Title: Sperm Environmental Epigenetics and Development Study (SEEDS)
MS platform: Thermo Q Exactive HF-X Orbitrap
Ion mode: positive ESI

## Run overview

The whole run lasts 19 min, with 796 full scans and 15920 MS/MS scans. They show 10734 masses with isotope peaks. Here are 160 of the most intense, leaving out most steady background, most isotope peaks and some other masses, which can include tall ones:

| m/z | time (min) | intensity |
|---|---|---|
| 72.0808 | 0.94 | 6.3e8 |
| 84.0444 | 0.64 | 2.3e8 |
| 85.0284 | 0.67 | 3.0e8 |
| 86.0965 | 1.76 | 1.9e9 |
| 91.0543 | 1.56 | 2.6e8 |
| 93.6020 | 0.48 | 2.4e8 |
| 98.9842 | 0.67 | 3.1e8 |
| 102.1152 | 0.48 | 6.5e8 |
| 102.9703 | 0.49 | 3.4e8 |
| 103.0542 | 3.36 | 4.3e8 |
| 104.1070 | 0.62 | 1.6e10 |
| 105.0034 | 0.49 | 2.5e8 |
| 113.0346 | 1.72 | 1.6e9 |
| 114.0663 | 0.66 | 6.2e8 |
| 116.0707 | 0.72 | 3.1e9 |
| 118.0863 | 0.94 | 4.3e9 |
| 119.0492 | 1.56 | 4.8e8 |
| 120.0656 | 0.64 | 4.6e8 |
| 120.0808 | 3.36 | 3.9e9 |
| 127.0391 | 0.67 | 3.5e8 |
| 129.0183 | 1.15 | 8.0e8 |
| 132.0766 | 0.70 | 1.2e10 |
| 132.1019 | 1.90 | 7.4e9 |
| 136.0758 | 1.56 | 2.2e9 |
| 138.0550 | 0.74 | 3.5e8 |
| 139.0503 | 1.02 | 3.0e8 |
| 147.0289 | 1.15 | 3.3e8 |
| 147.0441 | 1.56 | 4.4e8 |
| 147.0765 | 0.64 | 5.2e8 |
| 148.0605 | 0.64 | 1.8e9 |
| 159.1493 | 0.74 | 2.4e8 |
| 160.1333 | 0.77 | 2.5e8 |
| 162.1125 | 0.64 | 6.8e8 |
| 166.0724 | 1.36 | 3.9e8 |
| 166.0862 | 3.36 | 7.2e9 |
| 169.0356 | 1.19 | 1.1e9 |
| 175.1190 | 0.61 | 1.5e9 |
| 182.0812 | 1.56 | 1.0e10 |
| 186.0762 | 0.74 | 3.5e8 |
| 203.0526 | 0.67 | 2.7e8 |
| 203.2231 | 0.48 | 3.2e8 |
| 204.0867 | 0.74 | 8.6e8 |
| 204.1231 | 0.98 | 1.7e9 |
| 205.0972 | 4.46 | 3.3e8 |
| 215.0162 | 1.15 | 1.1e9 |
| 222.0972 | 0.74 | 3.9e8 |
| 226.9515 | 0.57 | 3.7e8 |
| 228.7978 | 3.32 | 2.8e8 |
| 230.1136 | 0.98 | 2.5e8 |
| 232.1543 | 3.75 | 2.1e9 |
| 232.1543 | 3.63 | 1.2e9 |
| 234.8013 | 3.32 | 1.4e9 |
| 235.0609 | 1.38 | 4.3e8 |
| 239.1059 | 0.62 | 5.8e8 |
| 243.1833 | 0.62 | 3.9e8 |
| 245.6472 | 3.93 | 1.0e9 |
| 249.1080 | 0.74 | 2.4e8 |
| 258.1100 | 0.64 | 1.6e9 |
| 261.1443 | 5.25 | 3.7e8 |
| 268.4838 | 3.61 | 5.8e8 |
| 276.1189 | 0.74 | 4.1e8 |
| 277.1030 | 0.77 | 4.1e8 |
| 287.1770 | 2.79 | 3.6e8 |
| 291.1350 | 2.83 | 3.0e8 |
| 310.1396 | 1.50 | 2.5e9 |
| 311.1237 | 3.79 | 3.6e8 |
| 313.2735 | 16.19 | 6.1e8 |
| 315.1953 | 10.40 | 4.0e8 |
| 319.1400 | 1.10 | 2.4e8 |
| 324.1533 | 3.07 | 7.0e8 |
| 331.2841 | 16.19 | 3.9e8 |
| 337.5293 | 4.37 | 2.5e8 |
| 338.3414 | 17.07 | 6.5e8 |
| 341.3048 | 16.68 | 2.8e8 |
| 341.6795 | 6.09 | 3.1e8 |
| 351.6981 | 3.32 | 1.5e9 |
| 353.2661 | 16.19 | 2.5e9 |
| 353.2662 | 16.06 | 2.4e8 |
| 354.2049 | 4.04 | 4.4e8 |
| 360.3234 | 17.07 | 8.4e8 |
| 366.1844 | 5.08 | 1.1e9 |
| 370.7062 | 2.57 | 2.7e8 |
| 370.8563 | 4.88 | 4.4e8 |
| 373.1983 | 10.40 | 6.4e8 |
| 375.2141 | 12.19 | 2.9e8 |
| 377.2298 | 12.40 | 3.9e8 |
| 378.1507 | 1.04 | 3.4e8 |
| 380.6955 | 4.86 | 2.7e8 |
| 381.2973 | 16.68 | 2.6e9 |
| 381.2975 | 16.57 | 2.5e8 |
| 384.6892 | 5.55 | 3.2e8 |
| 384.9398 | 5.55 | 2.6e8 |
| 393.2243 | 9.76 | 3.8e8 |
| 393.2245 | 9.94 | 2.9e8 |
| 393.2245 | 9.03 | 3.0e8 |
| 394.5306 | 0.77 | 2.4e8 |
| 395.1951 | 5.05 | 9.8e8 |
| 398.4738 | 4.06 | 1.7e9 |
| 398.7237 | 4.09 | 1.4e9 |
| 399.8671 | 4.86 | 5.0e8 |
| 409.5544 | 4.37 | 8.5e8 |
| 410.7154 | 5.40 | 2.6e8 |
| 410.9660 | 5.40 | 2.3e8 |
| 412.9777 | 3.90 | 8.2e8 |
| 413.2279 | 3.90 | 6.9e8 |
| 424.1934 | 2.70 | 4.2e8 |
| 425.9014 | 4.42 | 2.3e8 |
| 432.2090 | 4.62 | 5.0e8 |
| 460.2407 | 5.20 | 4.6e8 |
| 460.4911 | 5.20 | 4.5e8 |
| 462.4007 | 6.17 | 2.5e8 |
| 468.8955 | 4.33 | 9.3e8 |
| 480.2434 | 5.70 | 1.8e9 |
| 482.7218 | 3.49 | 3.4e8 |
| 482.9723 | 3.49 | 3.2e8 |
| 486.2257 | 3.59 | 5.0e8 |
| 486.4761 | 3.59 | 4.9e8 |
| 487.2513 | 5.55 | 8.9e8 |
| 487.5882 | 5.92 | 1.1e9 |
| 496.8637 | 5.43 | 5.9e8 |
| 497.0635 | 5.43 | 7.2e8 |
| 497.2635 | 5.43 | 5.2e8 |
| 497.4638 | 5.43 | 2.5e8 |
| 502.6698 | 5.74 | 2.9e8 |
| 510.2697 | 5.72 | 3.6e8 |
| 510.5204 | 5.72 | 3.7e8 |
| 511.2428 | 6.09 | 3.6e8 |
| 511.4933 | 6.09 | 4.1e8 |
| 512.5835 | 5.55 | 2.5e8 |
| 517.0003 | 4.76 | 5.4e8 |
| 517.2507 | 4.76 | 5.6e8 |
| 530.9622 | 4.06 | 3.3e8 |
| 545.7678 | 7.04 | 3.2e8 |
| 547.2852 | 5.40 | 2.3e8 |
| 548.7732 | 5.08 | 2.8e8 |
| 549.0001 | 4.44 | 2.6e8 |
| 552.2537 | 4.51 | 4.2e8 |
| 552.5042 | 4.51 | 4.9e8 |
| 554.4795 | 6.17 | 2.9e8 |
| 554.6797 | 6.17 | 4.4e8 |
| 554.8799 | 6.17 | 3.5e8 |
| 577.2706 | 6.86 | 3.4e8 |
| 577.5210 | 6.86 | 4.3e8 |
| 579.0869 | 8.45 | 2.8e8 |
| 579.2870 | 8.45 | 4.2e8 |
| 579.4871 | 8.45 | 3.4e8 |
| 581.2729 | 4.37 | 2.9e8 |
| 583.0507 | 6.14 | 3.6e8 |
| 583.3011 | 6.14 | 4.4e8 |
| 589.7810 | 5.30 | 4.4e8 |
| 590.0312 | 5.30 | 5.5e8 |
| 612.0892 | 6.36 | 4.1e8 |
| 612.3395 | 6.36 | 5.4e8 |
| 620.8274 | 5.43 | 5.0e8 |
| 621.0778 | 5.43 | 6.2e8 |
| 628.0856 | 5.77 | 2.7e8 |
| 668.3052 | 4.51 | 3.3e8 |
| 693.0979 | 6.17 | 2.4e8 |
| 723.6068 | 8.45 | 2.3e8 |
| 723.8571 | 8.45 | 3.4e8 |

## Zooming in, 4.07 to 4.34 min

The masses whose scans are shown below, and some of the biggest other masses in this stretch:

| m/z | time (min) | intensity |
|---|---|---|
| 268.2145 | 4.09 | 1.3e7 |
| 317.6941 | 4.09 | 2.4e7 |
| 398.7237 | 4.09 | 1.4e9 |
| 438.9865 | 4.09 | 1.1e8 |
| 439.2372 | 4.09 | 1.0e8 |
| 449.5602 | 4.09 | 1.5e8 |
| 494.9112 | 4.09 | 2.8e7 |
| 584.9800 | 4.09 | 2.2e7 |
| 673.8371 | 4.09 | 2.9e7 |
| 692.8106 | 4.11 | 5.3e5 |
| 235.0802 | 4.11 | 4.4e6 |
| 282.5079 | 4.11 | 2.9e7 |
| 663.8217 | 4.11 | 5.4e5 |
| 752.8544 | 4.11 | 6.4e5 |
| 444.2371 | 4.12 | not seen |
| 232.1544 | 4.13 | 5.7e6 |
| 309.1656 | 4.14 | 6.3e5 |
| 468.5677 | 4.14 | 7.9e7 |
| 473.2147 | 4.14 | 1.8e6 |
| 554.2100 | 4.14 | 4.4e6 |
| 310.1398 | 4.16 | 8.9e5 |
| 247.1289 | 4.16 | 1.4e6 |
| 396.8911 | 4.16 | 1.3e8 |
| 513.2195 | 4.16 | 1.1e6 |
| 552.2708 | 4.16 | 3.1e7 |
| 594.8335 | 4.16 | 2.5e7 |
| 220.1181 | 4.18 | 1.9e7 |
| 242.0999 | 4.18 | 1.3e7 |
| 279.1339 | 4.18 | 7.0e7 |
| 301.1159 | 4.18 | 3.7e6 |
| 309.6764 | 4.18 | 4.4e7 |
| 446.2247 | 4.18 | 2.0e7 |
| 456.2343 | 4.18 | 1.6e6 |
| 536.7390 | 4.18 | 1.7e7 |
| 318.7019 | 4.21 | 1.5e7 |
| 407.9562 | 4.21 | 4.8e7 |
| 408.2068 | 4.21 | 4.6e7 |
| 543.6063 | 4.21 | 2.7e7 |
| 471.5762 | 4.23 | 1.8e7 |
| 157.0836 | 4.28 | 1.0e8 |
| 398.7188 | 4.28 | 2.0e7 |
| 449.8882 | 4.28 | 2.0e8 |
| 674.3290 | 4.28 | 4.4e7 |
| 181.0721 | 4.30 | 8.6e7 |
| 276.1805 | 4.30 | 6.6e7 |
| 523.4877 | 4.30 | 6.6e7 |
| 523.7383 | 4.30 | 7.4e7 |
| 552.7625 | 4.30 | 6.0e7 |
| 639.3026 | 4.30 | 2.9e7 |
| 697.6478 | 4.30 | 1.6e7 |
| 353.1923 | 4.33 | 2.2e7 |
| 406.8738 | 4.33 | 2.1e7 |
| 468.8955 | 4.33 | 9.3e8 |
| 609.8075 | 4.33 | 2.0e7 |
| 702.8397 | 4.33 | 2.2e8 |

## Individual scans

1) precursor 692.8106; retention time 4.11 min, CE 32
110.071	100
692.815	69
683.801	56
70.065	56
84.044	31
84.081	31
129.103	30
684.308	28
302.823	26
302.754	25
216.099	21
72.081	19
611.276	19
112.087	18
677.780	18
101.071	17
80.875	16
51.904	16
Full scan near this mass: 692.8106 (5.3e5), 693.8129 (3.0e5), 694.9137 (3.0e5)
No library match. Formula: undetermined. Low-mass fragments fit 129.103 C6H13N2O+, 112.087 C5H10N3+, 110.071 C5H8N3+, 101.071 C4H9N2O+, 84.081 C5H10N+, 84.044 C4H6NO+, 72.081 C4H10N+, 70.065 C4H8N+. Often a marker: 110.071 (histidine immonium), 84.081 (lysine or pipecolate immonium), 84.044 (glutamate or glutamine fragment); isomers are possible.

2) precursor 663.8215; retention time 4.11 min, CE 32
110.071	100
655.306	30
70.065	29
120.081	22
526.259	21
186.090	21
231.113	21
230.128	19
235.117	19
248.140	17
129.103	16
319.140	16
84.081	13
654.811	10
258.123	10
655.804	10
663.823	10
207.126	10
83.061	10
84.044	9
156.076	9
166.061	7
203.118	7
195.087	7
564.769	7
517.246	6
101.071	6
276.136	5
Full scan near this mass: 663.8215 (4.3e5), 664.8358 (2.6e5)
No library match. Formula: undetermined. Low-mass fragments fit 120.081 C8H10N+, 110.071 C5H8N3+, 101.071 C4H9N2O+, 84.081 C5H10N+, 84.044 C4H6NO+, 83.061 C4H7N2+, 70.065 C4H8N+. Often a marker: 120.081 (phenylalanine immonium), 110.071 (histidine immonium), 70.065 (proline immonium); isomers are possible.

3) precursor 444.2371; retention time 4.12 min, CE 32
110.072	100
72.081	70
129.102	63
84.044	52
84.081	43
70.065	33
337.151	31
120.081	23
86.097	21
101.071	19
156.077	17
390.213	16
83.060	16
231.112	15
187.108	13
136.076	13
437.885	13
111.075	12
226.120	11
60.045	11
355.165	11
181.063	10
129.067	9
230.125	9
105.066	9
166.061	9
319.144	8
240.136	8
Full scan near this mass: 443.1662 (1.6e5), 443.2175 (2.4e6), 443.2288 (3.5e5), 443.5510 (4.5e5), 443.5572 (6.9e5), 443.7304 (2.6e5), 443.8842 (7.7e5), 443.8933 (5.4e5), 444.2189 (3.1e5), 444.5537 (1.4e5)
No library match. Formula: undetermined. Low-mass fragments fit 156.077 C6H10N3O2+, 136.076 C8H10NO+, 129.102 C6H13N2O+, 129.067 C5H9N2O2+, 120.081 C8H10N+, 110.072 C5H8N3+, 105.066 C3H9N2O2+, 101.071 C4H9N2O+, 86.097 C5H12N+, 84.081 C5H10N+, 84.044 C4H6NO+, 83.060 C4H7N2+, 72.081 C4H10N+, 70.065 C4H8N+, 60.045 C2H6NO+. Often a marker: 120.081 (phenylalanine immonium), 110.072 (histidine immonium), 86.097 (leucine or isoleucine immonium); isomers are possible.

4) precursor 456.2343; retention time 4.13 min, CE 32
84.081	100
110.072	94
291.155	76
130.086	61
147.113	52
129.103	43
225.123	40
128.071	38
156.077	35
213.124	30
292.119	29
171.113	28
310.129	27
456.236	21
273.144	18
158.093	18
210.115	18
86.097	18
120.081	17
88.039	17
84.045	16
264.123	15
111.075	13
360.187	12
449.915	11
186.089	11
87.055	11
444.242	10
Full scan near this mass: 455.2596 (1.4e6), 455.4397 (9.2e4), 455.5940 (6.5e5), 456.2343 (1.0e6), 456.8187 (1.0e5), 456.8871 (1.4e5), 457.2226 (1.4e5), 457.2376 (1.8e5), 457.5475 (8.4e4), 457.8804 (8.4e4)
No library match. Formula candidates: C21H34N3O8+ 0.75. Top candidate: [M+H]+ of C21H33N3O8. If C21H34N3O8+: assigned ions: 310.129 C15H20NO6+, 292.119 C15H18NO5+, 291.155 C12H23N2O6+, 273.144 C12H21N2O5+, 264.123 C14H18NO4+, 225.123 C11H17N2O3+, 213.124 C10H17N2O3+, 171.113 C8H15N2O2+, 158.093 C6H12N3O2+, 156.077 C6H10N3O2+, 147.113 C6H15N2O2+, 130.086 C6H12NO2+, 129.103 C6H13N2O+, 128.071 C6H10NO2+, 120.081 C8H10N+, 110.072 C5H8N3+, 88.039 C3H6NO2+, 87.055 C3H7N2O+, 86.097 C5H12N+, 84.081 C5H10N+, 84.045 C4H6NO+.

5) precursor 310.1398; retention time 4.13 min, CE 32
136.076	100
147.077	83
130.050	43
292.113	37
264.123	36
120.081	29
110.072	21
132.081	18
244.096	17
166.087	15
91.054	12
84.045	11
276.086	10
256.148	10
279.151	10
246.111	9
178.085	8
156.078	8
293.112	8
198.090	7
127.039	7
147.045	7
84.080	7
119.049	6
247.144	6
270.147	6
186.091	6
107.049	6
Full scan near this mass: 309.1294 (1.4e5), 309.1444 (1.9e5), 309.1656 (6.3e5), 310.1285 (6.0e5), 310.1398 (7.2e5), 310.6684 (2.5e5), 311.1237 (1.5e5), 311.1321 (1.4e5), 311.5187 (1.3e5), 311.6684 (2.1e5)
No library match. Formula candidates: C14H20N3O5+ 0.95. Top candidate: [M+H]+ of C14H19N3O5. If C14H20N3O5+: assigned product ions: 293.112 C14H17N2O5+, 186.091 C12H12NO+, 178.085 C10H12NO2+, 166.087 C9H12NO2+, 147.077 C5H11N2O3+, 136.076 C8H10NO+, 132.081 C9H10N+, 130.050 C5H8NO3+, 127.039 C6H7O3+, 120.081 C8H10N+, 119.049 C8H7O+, 110.072 C5H8N3+, 107.049 C7H7O+, 91.054 C7H7+, 84.080 C5H10N+, 84.045 C4H6NO+. The spectrum may be mixed.

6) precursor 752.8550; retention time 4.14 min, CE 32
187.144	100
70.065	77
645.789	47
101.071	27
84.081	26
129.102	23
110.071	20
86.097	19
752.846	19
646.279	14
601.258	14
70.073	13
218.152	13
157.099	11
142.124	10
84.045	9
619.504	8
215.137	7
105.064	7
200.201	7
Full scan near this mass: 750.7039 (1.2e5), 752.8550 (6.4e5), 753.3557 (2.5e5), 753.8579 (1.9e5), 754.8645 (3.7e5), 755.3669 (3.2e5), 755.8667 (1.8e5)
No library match. Formula: undetermined. Low-mass fragments fit 129.102 C6H13N2O+, 110.071 C5H8N3+, 101.071 C4H9N2O+, 86.097 C5H12N+, 84.081 C5H10N+, 84.045 C4H6NO+, 70.065 C4H8N+. Often a marker: 110.071 (histidine immonium), 86.097 (leucine or isoleucine immonium), 84.081 (lysine or pipecolate immonium); isomers are possible.

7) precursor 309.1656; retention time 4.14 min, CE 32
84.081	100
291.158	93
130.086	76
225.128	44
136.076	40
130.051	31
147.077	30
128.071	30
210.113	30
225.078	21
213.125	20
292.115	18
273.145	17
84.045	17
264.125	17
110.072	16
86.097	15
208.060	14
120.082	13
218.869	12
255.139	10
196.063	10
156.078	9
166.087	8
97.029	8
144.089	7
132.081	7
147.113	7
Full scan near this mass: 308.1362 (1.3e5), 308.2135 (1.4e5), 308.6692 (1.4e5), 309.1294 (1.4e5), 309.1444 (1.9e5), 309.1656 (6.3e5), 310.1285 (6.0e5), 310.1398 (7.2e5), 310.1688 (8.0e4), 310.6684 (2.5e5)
Ion C12H25N2O7+, likely [M+H]+ of C12H24N2O7; structure open.
Candidates for C12H24N2O7 [M+H]+, with the chance of each:
  fructosyl-lysine, NC(CCCCNCC(=O)C(O)C(O)C(O)CO)C(=O)O, p=0.21
  NCCCCC(NCC1(O)OC(CO)C(O)C1O)C(=O)O, p=0.03
  something else, p=0.76
Fragment ions:
  84.045 C4H6NO+
  84.081 C5H10N+
  86.097 C5H12N+
  97.029 C5H5O2+
  120.082 C8H10N+
  128.071 C6H10NO2+
  130.051 C5H8NO3+
  130.086 C6H12NO2+
  132.081 C9H10N+
  136.076 C8H10NO+
  147.077 C5H11N2O3+
  147.113 C6H15N2O2+
  166.087 C9H12NO2+
  210.113 C11H16NO3+
  273.145 C12H21N2O5+

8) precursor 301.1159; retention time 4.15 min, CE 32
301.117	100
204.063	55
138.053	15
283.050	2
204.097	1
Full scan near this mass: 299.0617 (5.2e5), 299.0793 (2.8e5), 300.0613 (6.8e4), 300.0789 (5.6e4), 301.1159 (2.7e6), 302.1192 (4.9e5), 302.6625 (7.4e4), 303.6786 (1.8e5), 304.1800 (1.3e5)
Ion C14H18N2NaO4+, likely [M+Na]+ of C14H18N2O4; structure open. Class: Carboxylic acids and derivatives.
Candidates for C14H18N2O4 [M+Na]+, with the chance of each:
  tyrosyl-proline, NC(Cc1ccc(O)cc1)C(=O)N1CCCC1C(=O)O, p=0.11
  prolyltyrosine, O=C(O)C(Cc1ccc(O)cc1)NC(=O)C1CCCN1, p=0.08
  something else, p=0.81
Fragment ions:
  138.053 C5H9NNaO2+
  204.063 C9H11NNaO3+
  301.117 precursor

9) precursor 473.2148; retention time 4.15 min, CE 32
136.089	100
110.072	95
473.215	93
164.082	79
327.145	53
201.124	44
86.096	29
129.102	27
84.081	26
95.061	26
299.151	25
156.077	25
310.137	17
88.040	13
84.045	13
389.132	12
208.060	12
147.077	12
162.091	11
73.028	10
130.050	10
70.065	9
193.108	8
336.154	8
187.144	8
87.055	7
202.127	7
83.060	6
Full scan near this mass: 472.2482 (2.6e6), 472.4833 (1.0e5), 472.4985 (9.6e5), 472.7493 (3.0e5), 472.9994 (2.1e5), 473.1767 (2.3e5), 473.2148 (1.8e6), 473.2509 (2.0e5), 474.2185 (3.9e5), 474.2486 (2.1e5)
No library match. Formula candidates: C22H29N6O6+ 0.21. Low-mass fragments fit 156.077 C6H10N3O2+, 147.077 C5H11N2O3+, 130.050 C5H8NO3+, 129.102 C6H13N2O+, 110.072 C5H8N3+, 95.061 C5H7N2+, 88.040 C3H6NO2+, 87.055 C3H7N2O+, 86.096 C5H12N+, 84.081 C5H10N+, 84.045 C4H6NO+, 83.060 C4H7N2+, 73.028 C3H5O2+, 70.065 C4H8N+. Often a marker: 110.072 (histidine immonium), 86.096 (leucine or isoleucine immonium), 84.081 (lysine or pipecolate immonium); isomers are possible. The spectrum may be mixed.

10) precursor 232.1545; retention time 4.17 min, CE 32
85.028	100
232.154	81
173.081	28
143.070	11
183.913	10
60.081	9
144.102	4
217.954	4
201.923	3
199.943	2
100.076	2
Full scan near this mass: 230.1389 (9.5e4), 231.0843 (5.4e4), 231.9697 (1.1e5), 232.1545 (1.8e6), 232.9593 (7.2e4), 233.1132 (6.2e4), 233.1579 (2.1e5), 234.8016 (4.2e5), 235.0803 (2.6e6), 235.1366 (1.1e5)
CAR 4:0, C11H21NO4, [M+H]+; acylcarnitine by its class-specific fragments.
Fragment ions:
  60.081 C3H10N+
  85.028 C4H5O2+
  143.070 C7H11O3+
  144.102 C7H14NO2+
  173.081 C8H13O4+
  232.154 precursor

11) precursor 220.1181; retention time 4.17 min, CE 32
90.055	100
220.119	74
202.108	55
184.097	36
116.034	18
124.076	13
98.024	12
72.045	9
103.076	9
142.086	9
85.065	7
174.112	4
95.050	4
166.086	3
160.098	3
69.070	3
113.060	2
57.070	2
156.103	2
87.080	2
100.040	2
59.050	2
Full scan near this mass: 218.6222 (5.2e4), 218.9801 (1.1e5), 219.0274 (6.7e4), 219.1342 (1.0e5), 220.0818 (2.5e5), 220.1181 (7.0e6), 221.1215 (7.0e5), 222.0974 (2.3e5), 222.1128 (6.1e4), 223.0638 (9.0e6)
[M+H]+, C9H17NO5, CC(C)(CO)C(O)C(=O)NCCC(=O)O, pantothenic acid [level 2].
Fragment ions:
  57.070 C4H9+
  59.050 C3H7O+
  69.070 C5H9+
  72.045 C3H6NO+
  85.065 C5H9O+
  87.080 C5H11O+
  90.055 C3H8NO2+
  95.050 C6H7O+
  98.024 C4H4NO2+
  100.040 C4H6NO2+
  103.076 C5H11O2+
  113.060 C6H9O2+
  116.034 C4H6NO3+
  124.076 C7H10NO+
  142.086 C7H12NO2+
  156.103 C8H14NO2+
  160.098 C7H14NO3+
  166.086 C9H12NO2+
  174.112 C8H16NO3+
  184.097 C9H14NO3+
  202.108 C9H16NO4+
  220.119 precursor

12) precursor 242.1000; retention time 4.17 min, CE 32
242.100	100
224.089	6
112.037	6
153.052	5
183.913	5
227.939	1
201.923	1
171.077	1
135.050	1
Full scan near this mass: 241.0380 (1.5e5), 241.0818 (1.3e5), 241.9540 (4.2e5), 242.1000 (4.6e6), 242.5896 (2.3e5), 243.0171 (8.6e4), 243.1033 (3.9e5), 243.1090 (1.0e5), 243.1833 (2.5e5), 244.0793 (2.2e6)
Elutes with scan 11, and the two masses fit one molecule, C9H17NO5, as [M+H]+ there and [M+Na]+ here. [M+Na]+ of C9H17NO5, probably pantothenic acid, CC(C)(CO)C(O)C(=O)NCCC(=O)O.
Candidates for C9H17NO5 [M+Na]+, with the chance of each:
  pantothenic acid, CC(C)(CO)C(O)C(=O)NCCC(=O)O, p=0.82
  something else, p=0.18
Fragment ions:
  112.037 C3H7NNaO2+
  153.052 C6H10NaO3+
  224.089 C9H15NNaO4+
  242.100 precursor

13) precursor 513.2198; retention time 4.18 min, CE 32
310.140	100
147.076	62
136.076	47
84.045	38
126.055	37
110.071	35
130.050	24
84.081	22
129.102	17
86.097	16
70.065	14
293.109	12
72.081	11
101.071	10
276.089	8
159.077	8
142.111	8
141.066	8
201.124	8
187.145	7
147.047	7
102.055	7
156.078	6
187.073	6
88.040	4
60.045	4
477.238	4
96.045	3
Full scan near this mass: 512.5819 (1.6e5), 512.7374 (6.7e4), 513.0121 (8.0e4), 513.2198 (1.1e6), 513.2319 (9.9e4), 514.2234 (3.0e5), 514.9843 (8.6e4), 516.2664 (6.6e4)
Ion formula probably C22H33N4O10+.
Fragment ions:
  70.065 C4H8N+
  72.081 C4H10N+
  84.045 C4H6NO+
  84.081 C5H10N+
  86.097 C5H12N+
  88.040 C3H6NO2+
  101.071 C4H9N2O+
  102.055 C4H8NO2+
  110.071 C5H8N3+
  126.055 C6H8NO2+
  129.102 C6H13N2O+
  130.050 C5H8NO3+
  136.076 C8H10NO+
  141.066 C6H9N2O2+
  147.076 C5H11N2O3+
  156.078 C6H10N3O2+
  159.077 C6H11N2O3+
  201.124 C9H17N2O3+
  293.109 C9H17N4O7+
  310.140 C14H20N3O5+

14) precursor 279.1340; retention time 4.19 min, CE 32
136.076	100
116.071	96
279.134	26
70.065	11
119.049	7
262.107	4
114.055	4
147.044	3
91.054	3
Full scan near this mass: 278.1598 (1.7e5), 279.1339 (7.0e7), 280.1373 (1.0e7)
Elutes with scan 8, and together they fit one molecule, C14H18N2O4, as [M+Na]+ there and [M+H]+ here. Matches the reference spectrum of tyrosyl-proline. Formula C14H18N2O4, ion [M+H]+, structure NC(Cc1ccc(O)cc1)C(=O)N1CCCC1C(=O)O.
Fragment ions:
  70.065 C4H8N+ pyrrolinium (proline/pyrrolidine immonium)
  91.054 C7H7+ benzyl/tropylium
  114.055 C5H8NO2+
  116.071 C5H10NO2+
  119.049 C8H7O+
  136.076 C8H10NO+ tyrosine immonium
  147.044 C9H7O2+
  262.107 C14H16NO4+
  279.134 precursor

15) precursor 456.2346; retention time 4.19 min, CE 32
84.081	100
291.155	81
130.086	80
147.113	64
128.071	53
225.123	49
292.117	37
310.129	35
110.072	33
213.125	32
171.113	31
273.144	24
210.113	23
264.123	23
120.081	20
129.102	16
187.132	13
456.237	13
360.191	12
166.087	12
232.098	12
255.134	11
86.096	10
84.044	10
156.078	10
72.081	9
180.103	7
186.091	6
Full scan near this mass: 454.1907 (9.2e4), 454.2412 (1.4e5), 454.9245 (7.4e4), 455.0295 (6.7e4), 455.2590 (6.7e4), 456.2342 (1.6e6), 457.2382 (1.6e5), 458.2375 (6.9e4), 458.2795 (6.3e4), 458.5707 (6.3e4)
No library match. Formula candidates: C21H34N3O8+ 0.19. Low-mass fragments fit 171.113 C8H15N2O2+, 147.113 C6H15N2O2+, 130.086 C6H12NO2+, 129.102 C6H13N2O+, 128.071 C6H10NO2+, 120.081 C8H10N+, 86.096 C5H12N+, 84.081 C5H10N+, 84.044 C4H6NO+, 72.081 C4H10N+. Often a marker: 120.081 (phenylalanine immonium), 84.081 (lysine or pipecolate immonium); isomers are possible.

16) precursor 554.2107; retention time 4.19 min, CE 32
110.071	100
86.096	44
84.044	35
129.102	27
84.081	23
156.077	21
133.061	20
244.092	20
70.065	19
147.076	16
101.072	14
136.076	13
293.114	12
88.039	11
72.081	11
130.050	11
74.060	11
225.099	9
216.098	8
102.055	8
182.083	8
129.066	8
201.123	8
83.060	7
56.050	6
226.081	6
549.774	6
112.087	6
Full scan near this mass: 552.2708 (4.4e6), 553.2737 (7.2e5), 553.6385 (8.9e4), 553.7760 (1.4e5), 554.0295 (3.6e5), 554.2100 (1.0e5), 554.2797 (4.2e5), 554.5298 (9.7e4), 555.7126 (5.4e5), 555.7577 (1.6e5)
Ion C23H32N5O11+, likely [M+H]+ of C23H31N5O11; structure open. A better scan would help confirm this. The spectrum may be mixed.
Candidates for C23H31N5O11 [M+H]+, with the chance of each:
  NC(=O)CCC(NC(=O)C(N)CC(=O)O)C(=O)NC(CCC(=O)O)C(=O)NC(Cc1ccc(O)cc1)C(=O)O (in silico), p=0.12
  something else, p=0.88
Fragment ions:
  56.050 C3H6N+
  70.065 C4H8N+
  72.081 C4H10N+
  74.060 C3H8NO+
  83.060 C4H7N2+
  84.044 C4H6NO+
  84.081 C5H10N+
  86.096 C5H12N+
  88.039 C3H6NO2+
  101.072 C4H9N2O+
  102.055 C4H8NO2+
  110.071 C5H8N3+
  112.087 C5H10N3+
  129.066 C5H9N2O2+
  129.102 C6H13N2O+
  130.050 C5H8NO3+
  133.061 C4H9N2O3+
  136.076 C8H10NO+
  147.076 C5H11N2O3+
  156.077 C6H10N3O2+
  201.123 C9H17N2O3+
  216.098 C8H14N3O4+
  225.099 C9H13N4O3+
  293.114 C14H17N2O5+

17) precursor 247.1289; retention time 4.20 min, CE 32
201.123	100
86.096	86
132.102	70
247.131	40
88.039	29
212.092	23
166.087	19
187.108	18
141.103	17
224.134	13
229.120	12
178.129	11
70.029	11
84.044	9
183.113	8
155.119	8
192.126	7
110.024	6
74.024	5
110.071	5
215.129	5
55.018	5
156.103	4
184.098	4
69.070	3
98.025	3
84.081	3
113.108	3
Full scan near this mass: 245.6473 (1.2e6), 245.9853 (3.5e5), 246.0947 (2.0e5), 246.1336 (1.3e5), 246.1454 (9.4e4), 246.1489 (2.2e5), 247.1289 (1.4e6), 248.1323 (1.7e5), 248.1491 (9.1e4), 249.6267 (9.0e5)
Ion C10H19N2O5+, likely [M+H]+ of C10H18N2O5; structure open.
Candidates for C10H18N2O5 [M+H]+, with the chance of each:
  beta-Aspartylleucine, CC(C)CC(NC(=O)CC(N)C(=O)O)C(=O)O, p=0.43
  Asp-Ile, CCC(C)C(NC(=O)C(N)CC(=O)O)C(=O)O, p=0.03
  something else, p=0.54
Fragment ions:
  55.018 C3H3O+
  70.029 C3H4NO+
  74.024 C2H4NO2+
  84.044 C4H6NO+
  86.096 C5H12N+
  88.039 C3H6NO2+
  110.024 C5H4NO2+
  132.102 C6H14NO2+
  141.103 C7H13N2O+
  166.087 C9H12NO2+
  183.113 C9H15N2O2+
  184.098 C9H14NO3+
  187.108 C8H15N2O3+
  201.123 C9H17N2O3+
  212.092 C10H14NO4+
  247.131 precursor

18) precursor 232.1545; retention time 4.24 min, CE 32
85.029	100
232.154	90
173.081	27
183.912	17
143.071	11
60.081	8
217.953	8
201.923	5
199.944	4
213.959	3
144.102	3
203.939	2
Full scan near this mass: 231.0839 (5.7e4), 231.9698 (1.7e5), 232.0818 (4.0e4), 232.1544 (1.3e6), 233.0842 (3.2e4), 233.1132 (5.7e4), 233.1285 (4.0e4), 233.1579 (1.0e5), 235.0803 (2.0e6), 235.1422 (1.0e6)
Lipid: CAR 4:0 (C11H21NO4, [M+H]+).
Fragment ions:
  60.081 C3H10N+
  85.029 C4H5O2+
  143.071 C7H11O3+
  173.081 C8H13O4+
  232.154 precursor

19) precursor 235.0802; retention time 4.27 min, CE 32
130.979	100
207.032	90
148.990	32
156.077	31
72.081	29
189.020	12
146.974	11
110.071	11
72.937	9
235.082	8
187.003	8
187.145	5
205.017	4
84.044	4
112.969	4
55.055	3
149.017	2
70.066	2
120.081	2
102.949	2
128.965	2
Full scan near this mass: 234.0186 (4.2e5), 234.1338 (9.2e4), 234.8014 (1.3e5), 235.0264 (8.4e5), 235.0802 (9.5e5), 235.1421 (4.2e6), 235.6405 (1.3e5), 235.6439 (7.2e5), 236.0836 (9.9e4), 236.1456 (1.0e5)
Ion formula C8H12N4NaO3+; adduct and structure open. Another ion of the same compound would help confirm this. Some main peaks are unassigned, so the spectrum may be mixed. The spectrum may be mixed.

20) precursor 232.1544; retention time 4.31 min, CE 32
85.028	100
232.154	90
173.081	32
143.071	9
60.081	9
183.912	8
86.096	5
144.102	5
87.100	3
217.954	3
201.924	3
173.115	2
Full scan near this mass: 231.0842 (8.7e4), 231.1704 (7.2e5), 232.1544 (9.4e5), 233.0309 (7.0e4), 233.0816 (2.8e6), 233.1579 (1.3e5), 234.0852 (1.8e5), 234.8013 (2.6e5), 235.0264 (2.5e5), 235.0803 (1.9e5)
Level 3: CAR 4:0 | C11H21NO4 | [M+H]+.
Fragment ions:
  60.081 C3H10N+
  85.028 C4H5O2+
  86.096 C5H12N+
  143.071 C7H11O3+
  144.102 C7H14NO2+
  173.081 C8H13O4+
  232.154 precursor

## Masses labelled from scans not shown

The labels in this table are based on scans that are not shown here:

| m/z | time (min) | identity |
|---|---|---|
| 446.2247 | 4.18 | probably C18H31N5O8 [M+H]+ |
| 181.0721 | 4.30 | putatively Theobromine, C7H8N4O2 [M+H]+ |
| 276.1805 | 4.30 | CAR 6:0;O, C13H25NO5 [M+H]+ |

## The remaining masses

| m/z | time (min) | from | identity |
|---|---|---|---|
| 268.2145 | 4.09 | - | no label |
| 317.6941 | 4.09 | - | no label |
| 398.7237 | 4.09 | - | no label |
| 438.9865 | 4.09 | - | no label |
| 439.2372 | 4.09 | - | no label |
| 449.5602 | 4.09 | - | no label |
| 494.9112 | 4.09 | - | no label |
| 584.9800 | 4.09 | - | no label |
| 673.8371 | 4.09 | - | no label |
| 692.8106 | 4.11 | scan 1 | no label |
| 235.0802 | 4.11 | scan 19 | probably C8H12N4NaO3+ (the spectrum may be mixed) |
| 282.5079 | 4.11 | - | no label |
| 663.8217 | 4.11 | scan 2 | no label |
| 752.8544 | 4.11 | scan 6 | no label |
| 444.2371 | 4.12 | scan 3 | no label |
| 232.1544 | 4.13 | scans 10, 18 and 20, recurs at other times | CAR 4:0, C11H21NO4 [M+H]+ (perhaps background, or a peak's tail) |
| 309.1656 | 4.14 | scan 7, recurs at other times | probably C12H24N2O7 [M+H]+ (perhaps background, or a peak's tail) |
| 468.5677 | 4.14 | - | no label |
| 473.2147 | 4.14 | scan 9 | no label |
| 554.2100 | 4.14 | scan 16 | probably C23H31N5O11 [M+H]+ (the spectrum may be mixed) |
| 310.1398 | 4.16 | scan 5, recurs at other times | no label (perhaps background, or a peak's tail) |
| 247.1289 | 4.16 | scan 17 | probably C10H18N2O5 [M+H]+ |
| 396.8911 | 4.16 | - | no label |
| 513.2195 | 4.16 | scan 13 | tentatively C22H33N4O10+ |
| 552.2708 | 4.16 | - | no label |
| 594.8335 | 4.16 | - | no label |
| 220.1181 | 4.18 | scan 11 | putatively pantothenic acid, C9H17NO5 [M+H]+ |
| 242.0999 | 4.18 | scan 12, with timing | probably [M+Na]+ of the molecule that gives 220.1181 (putatively pantothenic acid) |
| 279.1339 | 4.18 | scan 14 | putatively tyrosyl-proline, C14H18N2O4 [M+H]+ |
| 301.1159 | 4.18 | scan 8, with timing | probably [M+Na]+ of the molecule that gives 279.1339 (putatively tyrosyl-proline) |
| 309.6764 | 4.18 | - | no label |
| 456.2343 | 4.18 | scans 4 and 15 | no label |
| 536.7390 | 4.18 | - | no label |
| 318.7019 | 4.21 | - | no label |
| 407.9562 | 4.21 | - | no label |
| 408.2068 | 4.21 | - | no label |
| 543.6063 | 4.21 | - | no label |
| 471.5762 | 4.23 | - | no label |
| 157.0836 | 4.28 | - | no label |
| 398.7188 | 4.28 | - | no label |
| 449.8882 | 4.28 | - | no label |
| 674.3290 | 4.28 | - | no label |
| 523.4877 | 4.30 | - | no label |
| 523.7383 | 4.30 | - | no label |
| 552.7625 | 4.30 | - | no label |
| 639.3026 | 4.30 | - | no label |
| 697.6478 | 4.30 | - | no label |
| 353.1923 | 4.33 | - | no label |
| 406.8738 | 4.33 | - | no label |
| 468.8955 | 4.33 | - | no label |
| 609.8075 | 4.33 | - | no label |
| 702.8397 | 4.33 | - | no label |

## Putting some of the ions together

- At 4.18 min, 2 masses probably come from one molecule, putatively tyrosyl-proline (C14H18N2O4): 279.1339 [M+H]+ and 301.1159 [M+Na]+.
- At 4.18 min, 2 masses probably come from one molecule, putatively pantothenic acid (C9H17NO5): 220.1181 [M+H]+ and 242.0999 [M+Na]+.